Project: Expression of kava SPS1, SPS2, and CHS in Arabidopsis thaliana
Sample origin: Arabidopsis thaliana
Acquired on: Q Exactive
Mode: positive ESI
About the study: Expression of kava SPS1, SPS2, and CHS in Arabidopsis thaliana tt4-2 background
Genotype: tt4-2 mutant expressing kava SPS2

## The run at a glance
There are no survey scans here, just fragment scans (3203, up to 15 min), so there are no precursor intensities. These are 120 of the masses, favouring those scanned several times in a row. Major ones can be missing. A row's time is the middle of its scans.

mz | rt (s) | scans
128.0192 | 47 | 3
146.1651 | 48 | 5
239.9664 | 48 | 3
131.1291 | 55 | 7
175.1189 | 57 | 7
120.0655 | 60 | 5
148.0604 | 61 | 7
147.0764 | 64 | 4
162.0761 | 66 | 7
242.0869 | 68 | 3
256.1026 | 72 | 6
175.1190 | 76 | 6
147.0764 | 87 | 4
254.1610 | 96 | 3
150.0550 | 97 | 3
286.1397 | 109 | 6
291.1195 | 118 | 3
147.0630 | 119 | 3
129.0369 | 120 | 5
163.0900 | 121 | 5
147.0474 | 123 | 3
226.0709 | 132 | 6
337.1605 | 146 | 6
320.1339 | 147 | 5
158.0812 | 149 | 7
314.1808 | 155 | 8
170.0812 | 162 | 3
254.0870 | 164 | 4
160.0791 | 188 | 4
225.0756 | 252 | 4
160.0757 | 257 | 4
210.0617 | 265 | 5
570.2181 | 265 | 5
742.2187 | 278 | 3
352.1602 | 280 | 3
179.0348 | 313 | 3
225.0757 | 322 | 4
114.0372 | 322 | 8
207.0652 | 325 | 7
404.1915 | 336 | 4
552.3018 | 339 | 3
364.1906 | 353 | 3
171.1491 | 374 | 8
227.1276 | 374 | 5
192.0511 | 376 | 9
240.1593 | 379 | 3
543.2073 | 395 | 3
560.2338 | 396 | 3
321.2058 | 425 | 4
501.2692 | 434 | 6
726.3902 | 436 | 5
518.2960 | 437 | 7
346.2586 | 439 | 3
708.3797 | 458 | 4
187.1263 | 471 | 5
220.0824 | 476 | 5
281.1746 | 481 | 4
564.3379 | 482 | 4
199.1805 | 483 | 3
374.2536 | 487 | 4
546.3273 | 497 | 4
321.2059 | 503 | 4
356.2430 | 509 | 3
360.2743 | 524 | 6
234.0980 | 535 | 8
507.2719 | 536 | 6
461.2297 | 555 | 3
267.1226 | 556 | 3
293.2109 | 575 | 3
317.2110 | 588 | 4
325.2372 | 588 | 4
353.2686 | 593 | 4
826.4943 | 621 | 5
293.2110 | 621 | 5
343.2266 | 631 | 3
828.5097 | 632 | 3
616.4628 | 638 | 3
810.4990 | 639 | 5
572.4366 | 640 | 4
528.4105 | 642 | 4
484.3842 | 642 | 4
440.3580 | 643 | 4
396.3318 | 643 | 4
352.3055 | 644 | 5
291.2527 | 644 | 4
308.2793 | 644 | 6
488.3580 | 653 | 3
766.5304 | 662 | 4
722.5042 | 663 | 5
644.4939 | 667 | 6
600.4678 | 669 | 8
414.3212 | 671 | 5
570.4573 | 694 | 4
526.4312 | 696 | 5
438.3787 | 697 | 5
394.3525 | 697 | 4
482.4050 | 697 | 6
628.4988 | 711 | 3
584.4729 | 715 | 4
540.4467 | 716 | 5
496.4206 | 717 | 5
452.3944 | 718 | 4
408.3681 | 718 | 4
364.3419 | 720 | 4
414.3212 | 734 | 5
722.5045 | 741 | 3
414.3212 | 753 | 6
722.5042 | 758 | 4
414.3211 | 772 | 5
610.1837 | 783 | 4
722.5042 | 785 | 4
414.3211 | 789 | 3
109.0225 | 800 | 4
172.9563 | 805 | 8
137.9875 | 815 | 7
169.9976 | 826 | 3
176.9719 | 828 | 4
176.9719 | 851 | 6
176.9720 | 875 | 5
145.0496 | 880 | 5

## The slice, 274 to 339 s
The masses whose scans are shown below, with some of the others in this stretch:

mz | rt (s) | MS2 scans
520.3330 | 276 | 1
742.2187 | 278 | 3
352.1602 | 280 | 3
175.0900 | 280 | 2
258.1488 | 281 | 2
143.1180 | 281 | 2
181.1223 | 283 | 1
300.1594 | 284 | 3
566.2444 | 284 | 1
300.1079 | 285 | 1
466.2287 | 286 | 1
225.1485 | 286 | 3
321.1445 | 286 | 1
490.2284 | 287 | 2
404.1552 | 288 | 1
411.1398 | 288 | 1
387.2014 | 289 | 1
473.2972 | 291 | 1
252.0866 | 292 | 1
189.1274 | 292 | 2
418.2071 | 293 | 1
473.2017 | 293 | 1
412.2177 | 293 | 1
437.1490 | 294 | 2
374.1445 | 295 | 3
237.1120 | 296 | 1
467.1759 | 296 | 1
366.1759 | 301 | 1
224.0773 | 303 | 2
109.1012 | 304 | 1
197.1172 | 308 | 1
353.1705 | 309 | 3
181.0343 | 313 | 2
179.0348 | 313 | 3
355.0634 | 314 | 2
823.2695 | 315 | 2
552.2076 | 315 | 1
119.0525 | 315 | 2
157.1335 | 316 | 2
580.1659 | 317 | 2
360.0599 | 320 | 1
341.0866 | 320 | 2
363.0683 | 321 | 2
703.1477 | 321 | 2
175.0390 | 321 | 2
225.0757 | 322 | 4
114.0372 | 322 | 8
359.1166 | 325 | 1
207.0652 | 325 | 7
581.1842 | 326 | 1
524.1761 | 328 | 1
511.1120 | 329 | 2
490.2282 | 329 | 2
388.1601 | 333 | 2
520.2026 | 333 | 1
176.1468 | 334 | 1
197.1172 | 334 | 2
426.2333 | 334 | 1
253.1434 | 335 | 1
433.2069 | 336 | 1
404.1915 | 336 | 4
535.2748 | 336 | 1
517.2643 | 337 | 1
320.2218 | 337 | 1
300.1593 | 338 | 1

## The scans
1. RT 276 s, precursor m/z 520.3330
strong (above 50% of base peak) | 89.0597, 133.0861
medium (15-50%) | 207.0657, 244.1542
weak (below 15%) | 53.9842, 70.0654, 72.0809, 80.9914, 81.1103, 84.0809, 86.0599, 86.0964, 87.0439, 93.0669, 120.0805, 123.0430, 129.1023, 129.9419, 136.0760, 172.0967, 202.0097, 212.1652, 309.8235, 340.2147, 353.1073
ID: [M+NH4]+ of C22H46O12; best candidate, uncertain: undecaethylene glycol, OCCOCCOCCOCCOCCOCCOCCOCCOCCOCCOCCO. Estimated probability 0.54.
Candidates for C22H46O12 [M+NH4]+, with the chance of each:
- 54% undecaethylene glycol, OCCOCCOCCOCCOCCOCCOCCOCCOCCOCCOCCO
- 46% other
Peaks:
- 87.0439 C4H7O2+
- 89.0597 C4H9O2+
- 133.0861 C6H13O3+
- 207.0657 C11H11O4+
- 244.1542 C12H22NO4+

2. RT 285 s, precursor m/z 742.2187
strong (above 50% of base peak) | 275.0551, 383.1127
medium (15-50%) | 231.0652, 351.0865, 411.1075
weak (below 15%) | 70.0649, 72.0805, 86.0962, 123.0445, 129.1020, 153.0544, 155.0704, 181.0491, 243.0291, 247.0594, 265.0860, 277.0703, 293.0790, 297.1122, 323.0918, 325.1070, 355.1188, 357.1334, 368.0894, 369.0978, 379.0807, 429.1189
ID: Ion formula probably C32H40NO19+. Estimated probability 0.75.
Peaks:
- 155.0704 C8H11O3+
- 231.0652 C13H11O4+
- 247.0594 C13H11O5+
- 275.0551 C14H11O6+
- 277.0703 C14H13O6+
- 323.0918 C19H15O5+
- 325.1070 C19H17O5+
- 351.0865 C20H15O6+
- 379.0807 C21H15O7+
- 383.1127 C21H19O7+
- 411.1075 C22H19O8+
- 429.1189 C22H21O9+

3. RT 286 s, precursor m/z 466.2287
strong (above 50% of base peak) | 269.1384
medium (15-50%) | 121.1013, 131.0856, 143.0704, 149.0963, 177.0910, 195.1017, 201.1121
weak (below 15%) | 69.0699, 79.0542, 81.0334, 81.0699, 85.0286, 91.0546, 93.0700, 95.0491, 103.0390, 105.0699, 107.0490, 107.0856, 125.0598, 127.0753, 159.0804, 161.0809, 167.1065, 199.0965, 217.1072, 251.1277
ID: Ion C20H36NO11+, likely [M+NH4]+ of C20H32O11; structure open. Estimated probability 0.97.
Peaks:
- 69.0699 C5H9+
- 79.0542 C6H7+
- 81.0699 C6H9+
- 85.0286 C4H5O2+
- 91.0546 C7H7+
- 93.0700 C7H9+
- 95.0491 C6H7O+
- 103.0390 C4H7O3+
- 107.0490 C7H7O+
- 107.0856 C8H11+
- 121.1013 C9H13+
- 125.0598 C7H9O2+
- 127.0753 C7H11O2+
- 131.0856 C10H11+
- 143.0704 C7H11O3+
- 149.0963 C10H13O+
- 159.0804 C11H11O+
- 161.0809 C7H13O4+
- 167.1065 C10H15O2+
- 177.0910 C11H13O2+
- 195.1017 C11H15O3+
- 199.0965 C10H15O4+
- 201.1121 C10H17O4+
- 217.1072 C10H17O5+
- 251.1277 C14H19O4+
- 269.1384 C14H21O5+

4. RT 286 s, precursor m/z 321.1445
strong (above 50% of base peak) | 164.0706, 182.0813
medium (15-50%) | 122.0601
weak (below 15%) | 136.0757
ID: Ion formula C16H21N2O5+; adduct and structure open. Estimated probability 0.98.
Peaks:
- 122.0601 C7H8NO+
- 136.0757 C8H10NO+
- 164.0706 C9H10NO2+
- 182.0813 C9H12NO3+

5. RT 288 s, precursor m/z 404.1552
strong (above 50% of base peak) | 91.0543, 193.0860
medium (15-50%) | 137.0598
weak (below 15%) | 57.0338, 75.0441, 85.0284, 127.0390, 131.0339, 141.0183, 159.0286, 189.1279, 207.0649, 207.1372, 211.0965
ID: Ion C17H26NO10+, likely [M+NH4]+ of C17H22O10; structure open. Estimated probability 0.99.
Candidates for C17H22O10 [M+NH4]+, with the chance of each:
- 7% O=C(Cc1ccccc1)OCC(CO)OC1OC(C(=O)O)C(O)C(O)C1O (in silico)
- 4% O=C(Cc1ccccc1)OCC(O)COC1OC(C(=O)O)C(O)C(O)C1O (in silico)
- 89% other
Peaks:
- 91.0543 C7H7+
- 137.0598 C8H9O2+
- 141.0183 C6H5O4+
- 193.0860 C11H13O3+
- 207.0649 C11H11O4+
- 211.0965 C11H15O4+

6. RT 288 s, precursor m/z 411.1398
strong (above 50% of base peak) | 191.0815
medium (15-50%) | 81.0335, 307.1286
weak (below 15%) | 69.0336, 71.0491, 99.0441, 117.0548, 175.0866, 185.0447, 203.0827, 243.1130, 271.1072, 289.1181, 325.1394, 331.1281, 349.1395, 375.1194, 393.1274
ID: Ion C18H23N2O9+, likely [M+H]+ of C18H22N2O9; structure open. Estimated probability 0.98.
Candidates for C18H22N2O9 [M+H]+, with the chance of each:
- 19% Cc1cc2[nH]c(=O)c(=O)n(CC(O)C(O)C(O)COC(=O)CC(=O)O)c2cc1C (in silico)
- 81% other
Peaks:
- 81.0335 C5H5O+
- 99.0441 C5H7O2+
- 117.0548 C5H9O3+
- 175.0866 C10H11N2O+
- 191.0815 C10H11N2O2+
- 289.1181 C15H17N2O4+
- 307.1286 C15H19N2O5+
- 325.1394 C15H21N2O6+ (C3H2O3 lost)
- 375.1194 C18H19N2O7+ (2 H2O lost)

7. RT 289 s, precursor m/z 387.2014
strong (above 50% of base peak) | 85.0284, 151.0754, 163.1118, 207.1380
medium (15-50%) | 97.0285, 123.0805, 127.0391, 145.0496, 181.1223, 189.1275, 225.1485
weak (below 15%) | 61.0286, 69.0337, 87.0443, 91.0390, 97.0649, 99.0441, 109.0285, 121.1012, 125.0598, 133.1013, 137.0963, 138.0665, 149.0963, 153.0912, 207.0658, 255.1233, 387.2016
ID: Ion formula C19H31O8+; adduct and structure open. Estimated probability 0.98.
Peaks:
- 69.0337 C4H5O+
- 85.0284 C4H5O2+
- 87.0443 C4H7O2+
- 91.0390 C3H7O3+
- 97.0285 C5H5O2+
- 99.0441 C5H7O2+
- 109.0285 C6H5O2+
- 123.0805 C8H11O+
- 125.0598 C7H9O2+
- 127.0391 C6H7O3+
- 145.0496 C6H9O4+
- 149.0963 C10H13O+
- 151.0754 C9H11O2+
- 153.0912 C9H13O2+
- 163.1118 C11H15O+
- 181.1223 C11H17O2+
- 189.1275 C13H17O+
- 207.1380 C13H19O2+
- 225.1485 C13H21O3+
- 255.1233 C13H19O5+
- 387.2016 C19H31O8+ precursor

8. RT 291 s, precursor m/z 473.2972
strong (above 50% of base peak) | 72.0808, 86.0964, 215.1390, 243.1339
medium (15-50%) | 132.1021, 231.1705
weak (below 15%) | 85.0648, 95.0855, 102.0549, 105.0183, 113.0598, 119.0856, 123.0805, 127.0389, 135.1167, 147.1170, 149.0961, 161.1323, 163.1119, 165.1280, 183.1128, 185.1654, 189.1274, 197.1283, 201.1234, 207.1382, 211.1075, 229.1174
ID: Ion formula C22H41N4O7+; adduct and structure open. Estimated probability 1.00.
Peaks:
- 72.0808 C4H10N+
- 85.0648 C5H9O+
- 86.0964 C5H12N+
- 95.0855 C7H11+
- 102.0549 C4H8NO2+
- 113.0598 C6H9O2+
- 123.0805 C8H11O+
- 132.1021 C6H14NO2+
- 135.1167 C10H15+
- 149.0961 C10H13O+
- 161.1323 C12H17+
- 165.1280 C11H17O+
- 185.1654 C10H21N2O+
- 189.1274 C13H17O+
- 201.1234 C9H17N2O3+
- 207.1382 C13H19O2+
- 215.1390 C10H19N2O3+
- 229.1174 C10H17N2O4+
- 231.1705 C11H23N2O3+
- 243.1339 C11H19N2O4+

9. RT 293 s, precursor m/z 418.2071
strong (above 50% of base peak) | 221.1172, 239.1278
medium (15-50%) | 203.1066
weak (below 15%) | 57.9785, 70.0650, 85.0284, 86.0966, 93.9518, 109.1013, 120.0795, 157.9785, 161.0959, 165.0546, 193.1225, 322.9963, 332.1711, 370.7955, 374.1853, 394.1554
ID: Ion C19H32NO9+, likely [M+NH4]+ of C19H28O9; structure open. Estimated probability 0.98.
Candidates for C19H28O9 [M+NH4]+, with the chance of each:
- 21% CC(=O)C=CC12OC1(C)C(=O)C(OC1OC(CO)C(O)C(O)C1O)CC2(C)C
- 8% Hexose +, CC1=CC(=O)CC(C)(C)C1(O)C=CC(=O)COC1OC(CO)C(O)C(O)C1O
- 6% CC(=O)C=CC12OC1(C)C(OC1OC(CO)C(O)C(O)C1O)C(=O)CC2(C)C (in silico)
- 65% other
Peaks:
- 85.0284 C4H5O2+
- 203.1066 C13H15O2+
- 221.1172 C13H17O3+
- 239.1278 C13H19O4+

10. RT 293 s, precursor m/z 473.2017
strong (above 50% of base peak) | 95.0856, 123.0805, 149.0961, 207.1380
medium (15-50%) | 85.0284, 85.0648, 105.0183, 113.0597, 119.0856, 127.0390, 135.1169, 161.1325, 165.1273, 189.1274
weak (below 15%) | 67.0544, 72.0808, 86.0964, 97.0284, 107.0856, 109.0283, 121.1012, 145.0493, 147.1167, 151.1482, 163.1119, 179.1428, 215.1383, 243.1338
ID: C22H33O11+ fits the precursor's mass; [M+H]+ of C22H32O11. Structure not assigned.
Peaks:
- 67.0544 C5H7+
- 85.0284 C4H5O2+
- 85.0648 C5H9O+
- 95.0856 C7H11+
- 97.0284 C5H5O2+
- 105.0183 C3H5O4+
- 107.0856 C8H11+
- 109.0283 C6H5O2+
- 113.0597 C6H9O2+
- 119.0856 C9H11+
- 121.1012 C9H13+
- 123.0805 C8H11O+
- 127.0390 C6H7O3+
- 135.1169 C10H15+
- 145.0493 C6H9O4+
- 147.1167 C11H15+
- 149.0961 C10H13O+
- 151.1482 C11H19+
- 161.1325 C12H17+
- 163.1119 C11H15O+
- 165.1273 C11H17O+
- 179.1428 C12H19O+
- 189.1274 C13H17O+
- 207.1380 C13H19O2+

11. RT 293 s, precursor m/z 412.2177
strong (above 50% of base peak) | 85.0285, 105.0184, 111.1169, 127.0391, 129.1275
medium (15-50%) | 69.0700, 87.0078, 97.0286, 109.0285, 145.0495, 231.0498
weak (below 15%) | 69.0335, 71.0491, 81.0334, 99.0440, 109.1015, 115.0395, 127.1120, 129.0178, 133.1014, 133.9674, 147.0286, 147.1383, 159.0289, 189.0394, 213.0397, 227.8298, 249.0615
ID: Ion C17H34NO10+, likely [M+NH4]+ of C17H30O10; structure open. Estimated probability 0.99. Class: Fatty Acyls.
Peaks:
- 69.0335 C4H5O+
- 69.0700 C5H9+
- 81.0334 C5H5O+
- 85.0285 C4H5O2+
- 87.0078 C3H3O3+
- 97.0286 C5H5O2+
- 99.0440 C5H7O2+
- 105.0184 C3H5O4+
- 109.0285 C6H5O2+
- 111.1169 C8H15+
- 127.0391 C6H7O3+
- 129.1275 C8H17O+
- 145.0495 C6H9O4+
- 147.1383 C8H19O2+
- 159.0289 C6H7O5+
- 189.0394 C7H9O6+
- 213.0397 C9H9O6+

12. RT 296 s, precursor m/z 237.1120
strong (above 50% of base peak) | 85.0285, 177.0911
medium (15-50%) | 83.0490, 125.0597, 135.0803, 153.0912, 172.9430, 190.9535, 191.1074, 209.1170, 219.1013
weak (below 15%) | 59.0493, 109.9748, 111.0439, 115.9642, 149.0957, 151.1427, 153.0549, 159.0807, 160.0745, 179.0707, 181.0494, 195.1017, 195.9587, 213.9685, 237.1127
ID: Ion C13H17O4+, likely [M+H]+ of C13H16O4; structure open. Estimated probability 0.80.
Candidates for C13H16O4 [M+H]+, with the chance of each:
- 8% CC1(C)CC(=O)C2=C(C1)OC1OC(=O)CC21C
- 5% CC1(C)CC(=O)C2=C(C1)OC1(C)OC(=O)CC21
- 87% other
Peaks:
- 83.0490 C5H7O+
- 85.0285 C4H5O2+
- 111.0439 C6H7O2+
- 125.0597 C7H9O2+
- 135.0803 C9H11O+
- 153.0549 C8H9O3+ (C5H8O lost)
- 153.0912 C9H13O2+ (C4H4O2 lost)
- 159.0807 C11H11O+ (C2H6O3 lost)
- 177.0911 C11H13O2+ (C2H4O2 lost)
- 179.0707 C10H11O3+ (C3H6O lost)
- 181.0494 C9H9O4+ (C4H8 lost)
- 191.1074 C12H15O2+ (CH2O2 lost)
- 195.1017 C11H15O3+ (C2H2O lost)
- 209.1170 C12H17O3+ (CO lost)
- 219.1013 C13H15O3+ (H2O lost)
- 237.1127 C13H17O4+ precursor

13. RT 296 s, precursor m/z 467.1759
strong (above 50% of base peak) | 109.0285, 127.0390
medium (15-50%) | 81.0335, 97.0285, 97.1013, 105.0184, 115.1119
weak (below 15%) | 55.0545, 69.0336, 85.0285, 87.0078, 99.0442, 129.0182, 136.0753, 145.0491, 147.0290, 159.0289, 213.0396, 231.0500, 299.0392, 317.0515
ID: Ion formula C19H31O13+; adduct and structure open. Estimated probability 0.96.
Peaks:
- 55.0545 C4H7+
- 69.0336 C4H5O+
- 81.0335 C5H5O+
- 85.0285 C4H5O2+
- 87.0078 C3H3O3+
- 97.0285 C5H5O2+
- 97.1013 C7H13+
- 99.0442 C5H7O2+
- 105.0184 C3H5O4+
- 109.0285 C6H5O2+
- 115.1119 C7H15O+
- 127.0390 C6H7O3+
- 129.0182 C5H5O4+
- 145.0491 C6H9O4+
- 159.0289 C6H7O5+
- 213.0396 C9H9O6+
- 231.0500 C9H11O7+

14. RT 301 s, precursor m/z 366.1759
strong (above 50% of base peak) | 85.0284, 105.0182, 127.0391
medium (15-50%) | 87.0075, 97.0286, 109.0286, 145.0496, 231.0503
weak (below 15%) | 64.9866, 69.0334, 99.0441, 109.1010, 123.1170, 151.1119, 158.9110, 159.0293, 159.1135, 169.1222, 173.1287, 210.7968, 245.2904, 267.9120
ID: Tentatively CCC=CCCOC1OC(COC(=O)CC(=O)O)C(O)C(O)C1O or a related isomer (C15H24O9, [M+NH4]+). Estimated probability 0.51.
Candidates for C15H24O9 [M+NH4]+, with the chance of each:
- 43% CCC=CCCOC1OC(COC(=O)CC(=O)O)C(O)C(O)C1O
- 57% other
Peaks:
- 69.0334 C4H5O+
- 85.0284 C4H5O2+
- 87.0075 C3H3O3+
- 97.0286 C5H5O2+
- 99.0441 C5H7O2+
- 105.0182 C3H5O4+
- 109.0286 C6H5O2+
- 109.1010 C8H13+
- 123.1170 C9H15+
- 127.0391 C6H7O3+
- 145.0496 C6H9O4+
- 151.1119 C10H15O+
- 159.0293 C6H7O5+
- 169.1222 C10H17O2+

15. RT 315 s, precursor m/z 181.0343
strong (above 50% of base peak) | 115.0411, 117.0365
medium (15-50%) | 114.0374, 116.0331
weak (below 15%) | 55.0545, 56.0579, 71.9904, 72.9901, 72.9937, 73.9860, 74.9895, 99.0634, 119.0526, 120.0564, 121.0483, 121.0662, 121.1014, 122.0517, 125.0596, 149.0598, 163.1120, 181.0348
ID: Unknown.

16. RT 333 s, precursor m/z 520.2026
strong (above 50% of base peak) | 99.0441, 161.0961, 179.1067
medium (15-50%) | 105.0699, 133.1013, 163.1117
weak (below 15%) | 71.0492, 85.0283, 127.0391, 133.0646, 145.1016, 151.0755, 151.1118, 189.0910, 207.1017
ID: Ion formula probably C22H34NO13+. Estimated probability 0.51.
Peaks:
- 71.0492 C4H7O+
- 99.0441 C5H7O2+
- 105.0699 C8H9+
- 133.1013 C10H13+
- 151.0755 C9H11O2+
- 161.0961 C11H13O+
- 163.1117 C11H15O+
- 179.1067 C11H15O2+
- 189.0910 C12H13O2+
- 207.1017 C12H15O3+

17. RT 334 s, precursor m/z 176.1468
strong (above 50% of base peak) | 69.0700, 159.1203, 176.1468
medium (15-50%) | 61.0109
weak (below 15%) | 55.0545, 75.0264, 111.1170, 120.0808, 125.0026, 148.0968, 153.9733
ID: Ion formula C9H22NS+; adduct and structure open. Estimated probability 1.00.
Peaks:
- 61.0109 C2H5S+
- 69.0700 C5H9+
- 111.1170 C8H15+
- 159.1203 C9H19S+ (NH3 lost)
- 176.1468 C9H22NS+ precursor

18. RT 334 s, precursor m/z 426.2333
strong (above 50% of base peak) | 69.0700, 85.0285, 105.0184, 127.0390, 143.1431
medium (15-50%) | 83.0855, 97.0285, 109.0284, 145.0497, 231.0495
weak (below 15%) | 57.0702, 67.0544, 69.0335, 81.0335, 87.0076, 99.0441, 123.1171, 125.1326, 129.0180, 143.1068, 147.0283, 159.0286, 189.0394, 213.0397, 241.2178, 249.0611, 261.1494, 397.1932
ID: Ion C18H36NO10+, likely [M+NH4]+ of C18H32O10; structure open. Estimated probability 0.99. Class: Fatty Acyls.
Peaks:
- 57.0702 C4H9+
- 69.0335 C4H5O+
- 69.0700 C5H9+
- 81.0335 C5H5O+
- 83.0855 C6H11+
- 85.0285 C4H5O2+
- 87.0076 C3H3O3+
- 97.0285 C5H5O2+
- 99.0441 C5H7O2+
- 105.0184 C3H5O4+
- 109.0284 C6H5O2+
- 125.1326 C9H17+
- 127.0390 C6H7O3+
- 143.1431 C9H19O+
- 145.0497 C6H9O4+
- 159.0286 C6H7O5+
- 189.0394 C7H9O6+
- 213.0397 C9H9O6+
- 231.0495 C9H11O7+

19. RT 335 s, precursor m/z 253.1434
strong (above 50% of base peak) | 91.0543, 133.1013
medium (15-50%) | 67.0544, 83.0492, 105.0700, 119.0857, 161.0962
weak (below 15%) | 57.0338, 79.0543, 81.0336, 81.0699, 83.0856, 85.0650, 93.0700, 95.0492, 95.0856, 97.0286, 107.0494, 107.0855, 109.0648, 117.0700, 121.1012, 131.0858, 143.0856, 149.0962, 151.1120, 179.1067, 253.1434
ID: Ion formula C14H21O4+; adduct and structure open. Estimated probability 1.00.
Peaks:
- 57.0338 C3H5O+
- 67.0544 C5H7+
- 79.0543 C6H7+
- 81.0336 C5H5O+
- 81.0699 C6H9+
- 83.0492 C5H7O+
- 85.0650 C5H9O+
- 91.0543 C7H7+
- 93.0700 C7H9+
- 95.0492 C6H7O+
- 97.0286 C5H5O2+
- 105.0700 C8H9+
- 107.0494 C7H7O+
- 107.0855 C8H11+
- 117.0700 C9H9+
- 119.0857 C9H11+
- 131.0858 C10H11+
- 133.1013 C10H13+
- 143.0856 C11H11+
- 149.0962 C10H13O+
- 151.1120 C10H15O+
- 161.0962 C11H13O+ (C3H8O3 lost)
- 179.1067 C11H15O2+ (C3H6O2 lost)
- 253.1434 C14H21O4+ precursor

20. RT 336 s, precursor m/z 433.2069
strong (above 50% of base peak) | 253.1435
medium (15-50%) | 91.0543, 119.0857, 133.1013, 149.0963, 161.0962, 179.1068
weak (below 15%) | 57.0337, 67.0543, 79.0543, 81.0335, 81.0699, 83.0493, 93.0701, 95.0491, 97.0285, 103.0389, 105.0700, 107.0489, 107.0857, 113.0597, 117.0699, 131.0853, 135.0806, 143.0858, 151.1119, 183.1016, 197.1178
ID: Ion C20H33O10+, likely [M+H]+ of C20H32O10; structure open. Estimated probability 0.96.
Peaks:
- 67.0543 C5H7+
- 79.0543 C6H7+
- 81.0335 C5H5O+
- 83.0493 C5H7O+
- 91.0543 C7H7+
- 97.0285 C5H5O2+
- 105.0700 C8H9+
- 117.0699 C9H9+
- 119.0857 C9H11+
- 133.1013 C10H13+
- 143.0858 C11H11+
- 149.0963 C10H13O+
- 151.1119 C10H15O+
- 161.0962 C11H13O+
- 179.1068 C11H15O2+
- 253.1435 C14H21O4+

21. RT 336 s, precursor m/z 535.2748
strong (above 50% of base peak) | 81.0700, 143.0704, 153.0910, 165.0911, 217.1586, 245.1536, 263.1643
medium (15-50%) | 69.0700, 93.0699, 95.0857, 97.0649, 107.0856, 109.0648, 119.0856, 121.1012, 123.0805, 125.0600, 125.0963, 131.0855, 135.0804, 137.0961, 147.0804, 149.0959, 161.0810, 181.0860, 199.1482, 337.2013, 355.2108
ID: Ion formula C25H43O12+; adduct and structure open. Estimated probability 0.94.
Peaks:
- 69.0700 C5H9+
- 81.0700 C6H9+
- 93.0699 C7H9+
- 95.0857 C7H11+
- 97.0649 C6H9O+
- 107.0856 C8H11+
- 109.0648 C7H9O+
- 119.0856 C9H11+
- 121.1012 C9H13+
- 123.0805 C8H11O+
- 125.0600 C7H9O2+
- 125.0963 C8H13O+
- 131.0855 C10H11+
- 135.0804 C9H11O+
- 137.0961 C9H13O+
- 143.0704 C7H11O3+
- 147.0804 C10H11O+
- 149.0959 C10H13O+
- 153.0910 C9H13O2+
- 161.0810 C7H13O4+
- 165.0911 C10H13O2+
- 181.0860 C10H13O3+
- 199.1482 C15H19+
- 217.1586 C15H21O+
- 245.1536 C16H21O2+
- 263.1643 C16H23O3+
- 337.2013 C19H29O5+
- 355.2108 C19H31O6+

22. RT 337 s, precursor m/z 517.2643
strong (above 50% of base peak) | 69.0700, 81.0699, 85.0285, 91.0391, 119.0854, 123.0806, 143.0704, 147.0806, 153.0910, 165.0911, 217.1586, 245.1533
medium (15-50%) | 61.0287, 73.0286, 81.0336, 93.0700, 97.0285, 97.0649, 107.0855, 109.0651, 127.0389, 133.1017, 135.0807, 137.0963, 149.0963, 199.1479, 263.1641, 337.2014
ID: Ion formula probably C25H41O11+. Estimated probability 0.78.
Peaks:
- 61.0287 C2H5O2+
- 69.0700 C5H9+
- 73.0286 C3H5O2+
- 81.0336 C5H5O+
- 81.0699 C6H9+
- 85.0285 C4H5O2+
- 91.0391 C3H7O3+
- 93.0700 C7H9+
- 97.0285 C5H5O2+
- 97.0649 C6H9O+
- 107.0855 C8H11+
- 109.0651 C7H9O+
- 119.0854 C9H11+
- 123.0806 C8H11O+
- 127.0389 C6H7O3+
- 133.1017 C10H13+
- 135.0807 C9H11O+
- 137.0963 C9H13O+
- 143.0704 C7H11O3+
- 147.0806 C10H11O+
- 149.0963 C10H13O+
- 153.0910 C9H13O2+
- 165.0911 C10H13O2+
- 199.1479 C15H19+
- 217.1586 C15H21O+
- 245.1533 C16H21O2+
- 263.1641 C16H23O3+
- 337.2014 C19H29O5+

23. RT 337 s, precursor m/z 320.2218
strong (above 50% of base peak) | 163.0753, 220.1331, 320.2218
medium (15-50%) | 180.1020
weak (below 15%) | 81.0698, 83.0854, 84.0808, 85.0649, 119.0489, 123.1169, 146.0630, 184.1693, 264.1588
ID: Ion C19H30NO3+, likely [M+H]+ of C19H29NO3; structure open. Estimated probability 0.99.
Candidates for C19H29NO3 [M+H]+, with the chance of each:
- 15% Cc1ccc(C(=O)OCCN2C(C)(C)CC(O)CC2(C)C)cc1 (in silico)
- 85% other
Peaks:
- 119.0489 C8H7O+
- 123.1169 C9H15+
- 163.0753 C10H11O2+
- 180.1020 C10H14NO2+
- 184.1693 C11H22NO+
- 220.1331 C13H18NO2+
- 320.2218 C19H30NO3+ precursor

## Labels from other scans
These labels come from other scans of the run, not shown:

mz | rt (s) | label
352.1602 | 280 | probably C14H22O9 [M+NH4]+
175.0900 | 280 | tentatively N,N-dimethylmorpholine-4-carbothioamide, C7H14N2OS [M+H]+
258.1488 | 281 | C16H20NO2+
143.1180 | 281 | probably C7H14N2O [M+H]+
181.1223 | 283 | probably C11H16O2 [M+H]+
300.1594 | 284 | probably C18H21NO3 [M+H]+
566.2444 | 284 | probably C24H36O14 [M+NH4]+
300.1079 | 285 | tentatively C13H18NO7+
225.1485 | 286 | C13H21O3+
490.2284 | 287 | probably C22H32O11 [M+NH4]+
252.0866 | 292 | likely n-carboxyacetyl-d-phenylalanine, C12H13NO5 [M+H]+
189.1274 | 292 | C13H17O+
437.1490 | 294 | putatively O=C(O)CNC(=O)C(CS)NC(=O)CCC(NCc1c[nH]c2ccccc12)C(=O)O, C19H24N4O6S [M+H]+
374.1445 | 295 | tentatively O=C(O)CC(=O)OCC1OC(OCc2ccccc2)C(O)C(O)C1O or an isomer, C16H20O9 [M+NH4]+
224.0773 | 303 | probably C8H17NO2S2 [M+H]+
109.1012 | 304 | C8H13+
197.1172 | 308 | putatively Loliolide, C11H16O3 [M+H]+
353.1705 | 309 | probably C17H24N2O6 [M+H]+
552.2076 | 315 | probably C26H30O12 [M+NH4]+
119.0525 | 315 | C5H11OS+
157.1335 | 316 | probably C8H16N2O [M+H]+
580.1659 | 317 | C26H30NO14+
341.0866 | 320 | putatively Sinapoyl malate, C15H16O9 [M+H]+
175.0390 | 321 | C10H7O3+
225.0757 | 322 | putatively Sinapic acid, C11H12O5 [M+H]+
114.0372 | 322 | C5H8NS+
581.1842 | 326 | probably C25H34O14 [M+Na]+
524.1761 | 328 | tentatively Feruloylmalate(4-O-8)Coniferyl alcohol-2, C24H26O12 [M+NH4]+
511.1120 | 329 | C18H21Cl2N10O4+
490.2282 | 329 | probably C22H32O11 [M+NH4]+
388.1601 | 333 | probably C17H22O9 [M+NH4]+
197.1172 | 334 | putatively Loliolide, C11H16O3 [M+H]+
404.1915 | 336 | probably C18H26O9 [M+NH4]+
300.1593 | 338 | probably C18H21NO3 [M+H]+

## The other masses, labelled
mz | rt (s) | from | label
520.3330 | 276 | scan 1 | tentatively undecaethylene glycol, C22H46O12 [M+NH4]+, usually a lab contaminant
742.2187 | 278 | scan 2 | tentatively C32H40NO19+
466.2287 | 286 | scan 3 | probably C20H32O11 [M+NH4]+
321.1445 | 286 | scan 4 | C16H21N2O5+
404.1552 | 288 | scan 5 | probably C17H22O10 [M+NH4]+
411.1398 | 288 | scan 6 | probably C18H22N2O9 [M+H]+
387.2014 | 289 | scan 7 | C19H31O8+
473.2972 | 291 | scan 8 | C22H41N4O7+
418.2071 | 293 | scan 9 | probably C19H28O9 [M+NH4]+
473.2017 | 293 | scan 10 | probably C22H32O11 [M+H]+
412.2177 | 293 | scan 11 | probably C17H30O10 [M+NH4]+
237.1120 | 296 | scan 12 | probably C13H16O4 [M+H]+
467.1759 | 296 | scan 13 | C19H31O13+
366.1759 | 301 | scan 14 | tentatively CCC=CCCOC1OC(COC(=O)CC(=O)O)C(O)C(O)C1O or an isomer, C15H24O9 [M+NH4]+
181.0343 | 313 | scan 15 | unlabelled
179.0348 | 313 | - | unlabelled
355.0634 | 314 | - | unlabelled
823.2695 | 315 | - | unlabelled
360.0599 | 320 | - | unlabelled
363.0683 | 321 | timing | probably [M+Na]+ of the molecule that gives 341.0866 (putatively Sinapoyl malate)
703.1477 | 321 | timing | probably [2M+Na]+ of the molecule that gives 341.0866 (putatively Sinapoyl malate)
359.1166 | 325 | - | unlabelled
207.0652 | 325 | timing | probably [M+H-H2O]+ of the molecule that gives 225.0757 (putatively Sinapic acid)
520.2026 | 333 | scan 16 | tentatively C22H34NO13+
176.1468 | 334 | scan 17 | C9H22NS+
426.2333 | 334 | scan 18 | probably C18H32O10 [M+NH4]+
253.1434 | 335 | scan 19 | C14H21O4+
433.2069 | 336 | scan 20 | probably C20H32O10 [M+H]+
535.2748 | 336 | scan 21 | C25H43O12+
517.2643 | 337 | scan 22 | tentatively C25H41O11+
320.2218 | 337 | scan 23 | probably C19H29NO3 [M+H]+

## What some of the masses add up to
- At 320 s, 3 masses probably come from one molecule, putatively Sinapoyl malate (C15H16O9): 341.0866 [M+H]+, 363.0683 [M+Na]+ and 703.1477 [2M+Na]+.
- At 322 s, 2 masses probably come from one molecule, putatively Sinapic acid (C11H12O5): 225.0757 [M+H]+ and 207.0652 [M+H-H2O]+.